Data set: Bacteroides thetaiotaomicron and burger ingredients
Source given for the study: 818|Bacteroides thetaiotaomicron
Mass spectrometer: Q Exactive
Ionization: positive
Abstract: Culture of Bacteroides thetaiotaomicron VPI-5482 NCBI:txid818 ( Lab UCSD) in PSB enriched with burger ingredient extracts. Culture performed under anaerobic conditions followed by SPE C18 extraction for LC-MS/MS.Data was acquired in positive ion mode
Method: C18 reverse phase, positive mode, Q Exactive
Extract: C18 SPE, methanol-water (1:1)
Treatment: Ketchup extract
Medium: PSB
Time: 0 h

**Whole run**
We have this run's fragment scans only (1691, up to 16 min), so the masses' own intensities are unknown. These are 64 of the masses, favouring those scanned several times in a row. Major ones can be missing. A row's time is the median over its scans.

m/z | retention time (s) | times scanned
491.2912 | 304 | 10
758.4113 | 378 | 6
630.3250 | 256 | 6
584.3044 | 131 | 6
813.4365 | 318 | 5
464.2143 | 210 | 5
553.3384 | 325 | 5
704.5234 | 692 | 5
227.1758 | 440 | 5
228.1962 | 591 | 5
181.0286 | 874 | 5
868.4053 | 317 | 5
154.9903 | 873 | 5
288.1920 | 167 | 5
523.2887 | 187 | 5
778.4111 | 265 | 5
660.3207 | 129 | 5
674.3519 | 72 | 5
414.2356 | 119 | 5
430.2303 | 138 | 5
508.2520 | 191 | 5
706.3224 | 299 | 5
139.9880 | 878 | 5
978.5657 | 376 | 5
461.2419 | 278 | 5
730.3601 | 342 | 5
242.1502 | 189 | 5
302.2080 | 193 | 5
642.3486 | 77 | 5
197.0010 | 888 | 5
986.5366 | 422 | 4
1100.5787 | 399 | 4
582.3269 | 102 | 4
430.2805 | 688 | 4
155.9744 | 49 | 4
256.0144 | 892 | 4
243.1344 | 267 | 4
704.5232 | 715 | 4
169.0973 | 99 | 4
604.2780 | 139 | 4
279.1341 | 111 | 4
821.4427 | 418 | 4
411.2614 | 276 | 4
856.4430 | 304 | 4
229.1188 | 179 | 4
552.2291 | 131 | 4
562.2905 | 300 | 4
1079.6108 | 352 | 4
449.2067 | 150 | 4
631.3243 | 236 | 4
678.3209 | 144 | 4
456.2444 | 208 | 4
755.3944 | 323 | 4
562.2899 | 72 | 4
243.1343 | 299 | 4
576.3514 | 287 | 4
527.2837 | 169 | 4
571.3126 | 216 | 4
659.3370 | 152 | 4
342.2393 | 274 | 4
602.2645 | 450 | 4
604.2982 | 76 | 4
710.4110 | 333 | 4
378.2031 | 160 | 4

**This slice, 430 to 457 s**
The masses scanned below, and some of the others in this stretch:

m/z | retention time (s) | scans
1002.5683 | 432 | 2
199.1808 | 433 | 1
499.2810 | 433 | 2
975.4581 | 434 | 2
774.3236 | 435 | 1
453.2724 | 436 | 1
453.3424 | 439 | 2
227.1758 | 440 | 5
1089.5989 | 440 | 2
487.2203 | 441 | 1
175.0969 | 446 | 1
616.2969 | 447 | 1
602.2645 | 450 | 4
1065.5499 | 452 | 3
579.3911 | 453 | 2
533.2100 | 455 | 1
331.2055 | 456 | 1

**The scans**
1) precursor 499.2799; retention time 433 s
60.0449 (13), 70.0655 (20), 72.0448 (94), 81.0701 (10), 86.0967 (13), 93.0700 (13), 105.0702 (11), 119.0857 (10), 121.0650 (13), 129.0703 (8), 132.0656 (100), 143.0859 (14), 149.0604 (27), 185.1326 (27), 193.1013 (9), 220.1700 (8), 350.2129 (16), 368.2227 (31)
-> Fragments with one fitting formula: 143.0859 C11H11+, 132.0656 C5H10NO3+, 129.0703 C10H9+, 121.0650 C8H9O+, 119.0857 C9H11+, 105.0702 C8H9+, 93.0700 C7H9+, 86.0967 C5H12N+, 81.0701 C6H9+, 72.0448 C3H6NO+, 70.0655 C4H8N+, 60.0449 C2H6NO+. Possible markers: 70.0655 (proline immonium). Formula candidates: C28H39N2O6+ 0.10. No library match.

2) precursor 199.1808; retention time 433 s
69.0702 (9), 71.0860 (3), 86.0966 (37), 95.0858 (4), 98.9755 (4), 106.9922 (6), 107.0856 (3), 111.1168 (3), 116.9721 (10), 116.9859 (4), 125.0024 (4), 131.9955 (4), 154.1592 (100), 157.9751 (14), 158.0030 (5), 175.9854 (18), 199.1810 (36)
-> Tentative composition C11H23N2O+. Possibly formed in the source. Confidence 0.76.
Peaks:
- 199.1810 = C11H23N2O+ (precursor)
- 154.1592 = C10H20N+
- 95.0858 = C7H11+
- 86.0966 = C5H12N+
- 69.0702 = C5H9+

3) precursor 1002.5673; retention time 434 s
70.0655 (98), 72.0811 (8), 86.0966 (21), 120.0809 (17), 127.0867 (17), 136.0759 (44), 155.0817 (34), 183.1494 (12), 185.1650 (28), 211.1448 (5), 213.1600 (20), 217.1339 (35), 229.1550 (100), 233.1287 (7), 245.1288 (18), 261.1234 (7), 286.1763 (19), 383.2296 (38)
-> Tentative composition C52H76N9O11+. Confidence 0.78.
Peaks:
- 286.1763 = C13H24N3O4+
- 261.1234 = C14H17N2O3+
- 245.1288 = C14H17N2O2+
- 233.1287 = C13H17N2O2+
- 229.1550 = C11H21N2O3+
- 217.1339 = C13H17N2O+
- 213.1600 = C11H21N2O2+
- 211.1448 = C11H19N2O2+
- 185.1650 = C10H21N2O+
- 183.1494 = C10H19N2O+
- 155.0817 = C7H11N2O2+
- 136.0759 = C8H10NO+
- 127.0867 = C6H11N2O+
- 120.0809 = C8H10N+
- 86.0966 = C5H12N+
- 72.0811 = C4H10N+
- 70.0655 = C4H8N+

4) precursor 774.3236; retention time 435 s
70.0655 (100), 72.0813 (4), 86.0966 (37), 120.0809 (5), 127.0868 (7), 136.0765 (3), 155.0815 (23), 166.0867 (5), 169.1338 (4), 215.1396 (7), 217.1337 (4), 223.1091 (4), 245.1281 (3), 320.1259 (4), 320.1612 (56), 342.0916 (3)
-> Fragments with one fitting formula: 155.0815 C7H11N2O2+, 127.0868 C6H11N2O+, 86.0966 C5H12N+, 70.0655 C4H8N+. Possible markers: 86.0966 (leucine or isoleucine immonium), 70.0655 (proline immonium). No formula scored well. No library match.

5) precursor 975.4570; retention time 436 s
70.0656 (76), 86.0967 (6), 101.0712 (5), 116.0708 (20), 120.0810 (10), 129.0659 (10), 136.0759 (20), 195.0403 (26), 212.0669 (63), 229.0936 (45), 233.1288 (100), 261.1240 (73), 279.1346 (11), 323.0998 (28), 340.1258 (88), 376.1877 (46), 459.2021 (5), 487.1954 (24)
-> Likely formula C47H62N10O13 ([M+H]+, ion C47H63N10O13+). Confidence 0.86.
Peaks:
- 261.1240 = C14H17N2O3+
- 233.1288 = C13H17N2O2+
- 229.0936 = C8H13N4O4+
- 212.0669 = C8H10N3O4+
- 195.0403 = C8H7N2O4+
- 136.0759 = C8H10NO+
- 129.0659 = C5H9N2O2+
- 120.0810 = C8H10N+
- 116.0708 = C5H10NO2+
- 101.0712 = C4H9N2O+
- 86.0967 = C5H12N+
- 70.0656 = C4H8N+

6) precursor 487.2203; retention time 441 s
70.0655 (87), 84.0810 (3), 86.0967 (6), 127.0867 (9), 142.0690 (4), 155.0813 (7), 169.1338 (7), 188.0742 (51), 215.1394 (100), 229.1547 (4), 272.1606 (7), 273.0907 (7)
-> Tentative composition C24H31N4O7+. The call may need more than this one scan. Confidence 0.57.
Peaks:
- 272.1606 = C12H22N3O4+
- 215.1394 = C10H19N2O3+
- 169.1338 = C9H17N2O+
- 155.0813 = C7H11N2O2+
- 127.0867 = C6H11N2O+
- 86.0967 = C5H12N+
- 70.0655 = C4H8N+

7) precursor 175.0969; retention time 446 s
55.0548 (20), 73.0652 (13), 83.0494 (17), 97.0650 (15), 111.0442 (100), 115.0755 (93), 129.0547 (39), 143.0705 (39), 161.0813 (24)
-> [M+H]+ of C8H14O4, probably Dimethyl adipate, COC(=O)CCCCC(=O)OC. Confidence 0.76.
Peaks:
- 161.0813 = C7H13O4+
- 143.0705 = C7H11O3+
- 129.0547 = C6H9O3+
- 115.0755 = C6H11O2+ from *CCCCC(=O)OC
- 111.0442 = C6H7O2+
- 97.0650 = C6H9O+
- 83.0494 = C5H7O+
- 73.0652 = C4H9O+
- 55.0548 = C4H7+
Ranked candidates for C8H14O4 [M+H]+:
- Dimethyl adipate, COC(=O)CCCCC(=O)OC: 76%
- something else: 24%

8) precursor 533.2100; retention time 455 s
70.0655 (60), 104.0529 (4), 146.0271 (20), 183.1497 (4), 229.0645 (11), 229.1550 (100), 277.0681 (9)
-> Tentative composition C22H37N4O7S2+. Confidence 0.80.
Peaks:
- 229.1550 = C11H21N2O3+
- 146.0271 = C5H8NO2S+
- 70.0655 = C4H8N+

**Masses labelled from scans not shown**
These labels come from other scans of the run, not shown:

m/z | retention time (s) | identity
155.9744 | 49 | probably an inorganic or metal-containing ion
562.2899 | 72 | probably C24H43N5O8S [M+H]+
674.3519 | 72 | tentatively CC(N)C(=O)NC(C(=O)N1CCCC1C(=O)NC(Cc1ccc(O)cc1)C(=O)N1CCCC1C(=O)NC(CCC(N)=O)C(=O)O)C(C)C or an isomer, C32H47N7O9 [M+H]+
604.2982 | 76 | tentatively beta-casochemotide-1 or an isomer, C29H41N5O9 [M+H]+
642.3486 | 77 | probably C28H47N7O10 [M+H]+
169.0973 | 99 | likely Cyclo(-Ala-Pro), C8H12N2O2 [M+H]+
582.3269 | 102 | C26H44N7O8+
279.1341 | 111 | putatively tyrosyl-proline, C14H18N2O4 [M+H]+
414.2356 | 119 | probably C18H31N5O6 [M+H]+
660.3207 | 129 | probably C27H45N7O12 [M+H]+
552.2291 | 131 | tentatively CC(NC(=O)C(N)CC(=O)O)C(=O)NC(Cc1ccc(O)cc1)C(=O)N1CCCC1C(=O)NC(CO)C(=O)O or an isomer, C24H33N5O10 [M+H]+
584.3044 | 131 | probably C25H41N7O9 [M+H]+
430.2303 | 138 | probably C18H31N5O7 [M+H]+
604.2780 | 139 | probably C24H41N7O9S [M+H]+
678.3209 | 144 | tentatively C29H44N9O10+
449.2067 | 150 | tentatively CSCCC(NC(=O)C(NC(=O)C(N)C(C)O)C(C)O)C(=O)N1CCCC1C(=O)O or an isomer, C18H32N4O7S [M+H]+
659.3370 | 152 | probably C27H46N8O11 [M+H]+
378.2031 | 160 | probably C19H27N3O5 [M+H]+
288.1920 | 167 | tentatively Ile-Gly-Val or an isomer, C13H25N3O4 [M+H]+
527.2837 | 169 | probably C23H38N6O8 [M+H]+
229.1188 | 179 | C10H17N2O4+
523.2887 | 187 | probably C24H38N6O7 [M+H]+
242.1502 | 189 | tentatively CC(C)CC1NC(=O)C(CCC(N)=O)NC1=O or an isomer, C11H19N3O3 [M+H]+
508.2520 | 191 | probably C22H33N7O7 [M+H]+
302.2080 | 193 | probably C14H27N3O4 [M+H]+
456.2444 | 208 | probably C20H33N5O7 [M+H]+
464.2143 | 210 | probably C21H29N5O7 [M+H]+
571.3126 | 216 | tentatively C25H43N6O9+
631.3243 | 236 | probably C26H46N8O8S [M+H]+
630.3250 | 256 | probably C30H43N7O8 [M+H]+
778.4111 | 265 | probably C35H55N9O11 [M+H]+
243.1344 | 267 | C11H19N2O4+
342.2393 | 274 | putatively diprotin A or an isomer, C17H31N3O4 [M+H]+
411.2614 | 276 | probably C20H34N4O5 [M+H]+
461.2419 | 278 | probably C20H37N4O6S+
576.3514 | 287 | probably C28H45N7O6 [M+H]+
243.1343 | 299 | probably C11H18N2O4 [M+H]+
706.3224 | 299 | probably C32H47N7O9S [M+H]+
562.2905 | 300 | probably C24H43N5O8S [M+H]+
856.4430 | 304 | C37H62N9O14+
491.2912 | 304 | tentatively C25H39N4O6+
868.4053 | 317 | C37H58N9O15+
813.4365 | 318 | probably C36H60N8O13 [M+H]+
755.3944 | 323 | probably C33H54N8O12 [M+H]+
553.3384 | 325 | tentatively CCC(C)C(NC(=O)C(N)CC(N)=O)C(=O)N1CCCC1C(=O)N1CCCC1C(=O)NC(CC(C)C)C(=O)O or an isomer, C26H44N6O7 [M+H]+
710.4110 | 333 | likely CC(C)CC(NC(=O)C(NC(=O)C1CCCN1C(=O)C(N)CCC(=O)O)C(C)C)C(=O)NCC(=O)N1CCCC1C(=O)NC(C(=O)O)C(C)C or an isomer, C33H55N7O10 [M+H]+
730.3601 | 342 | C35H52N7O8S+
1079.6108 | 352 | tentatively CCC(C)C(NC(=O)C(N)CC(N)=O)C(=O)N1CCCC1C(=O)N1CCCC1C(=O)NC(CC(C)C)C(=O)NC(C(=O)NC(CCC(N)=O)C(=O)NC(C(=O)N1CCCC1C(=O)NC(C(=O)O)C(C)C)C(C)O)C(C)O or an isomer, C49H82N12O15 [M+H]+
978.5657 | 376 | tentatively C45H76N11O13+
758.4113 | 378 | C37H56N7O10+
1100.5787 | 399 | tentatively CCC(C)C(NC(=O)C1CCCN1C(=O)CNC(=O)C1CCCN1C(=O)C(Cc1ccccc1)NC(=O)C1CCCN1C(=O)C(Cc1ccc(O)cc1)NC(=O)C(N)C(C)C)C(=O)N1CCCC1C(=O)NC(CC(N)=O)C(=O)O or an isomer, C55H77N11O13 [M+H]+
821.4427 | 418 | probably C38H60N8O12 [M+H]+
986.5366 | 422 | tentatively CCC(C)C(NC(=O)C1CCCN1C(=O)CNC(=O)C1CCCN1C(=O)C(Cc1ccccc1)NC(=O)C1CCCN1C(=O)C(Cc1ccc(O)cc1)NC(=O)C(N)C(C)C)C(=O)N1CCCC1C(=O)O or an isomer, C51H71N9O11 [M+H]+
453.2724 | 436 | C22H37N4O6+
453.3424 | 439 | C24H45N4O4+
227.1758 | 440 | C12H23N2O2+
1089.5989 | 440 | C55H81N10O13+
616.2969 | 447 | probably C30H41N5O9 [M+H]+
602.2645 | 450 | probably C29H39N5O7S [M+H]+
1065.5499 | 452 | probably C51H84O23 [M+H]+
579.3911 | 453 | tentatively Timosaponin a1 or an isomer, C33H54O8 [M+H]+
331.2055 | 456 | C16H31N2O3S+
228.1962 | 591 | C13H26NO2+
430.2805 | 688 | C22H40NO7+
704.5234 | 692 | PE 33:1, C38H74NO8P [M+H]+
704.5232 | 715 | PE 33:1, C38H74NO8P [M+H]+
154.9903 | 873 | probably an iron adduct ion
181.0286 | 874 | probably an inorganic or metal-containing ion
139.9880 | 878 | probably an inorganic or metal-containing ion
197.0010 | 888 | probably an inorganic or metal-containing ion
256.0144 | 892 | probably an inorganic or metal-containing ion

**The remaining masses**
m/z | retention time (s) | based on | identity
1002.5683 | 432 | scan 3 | tentatively C52H76N9O11+
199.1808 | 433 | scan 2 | tentatively C11H23N2O+
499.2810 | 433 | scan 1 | unknown
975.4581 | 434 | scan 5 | probably C47H62N10O13 [M+H]+
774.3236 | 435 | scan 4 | unknown
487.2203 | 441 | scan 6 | tentatively C24H31N4O7+
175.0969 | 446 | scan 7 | likely Dimethyl adipate, C8H14O4 [M+H]+, usually a lab contaminant
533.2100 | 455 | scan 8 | tentatively C22H37N4O7S2+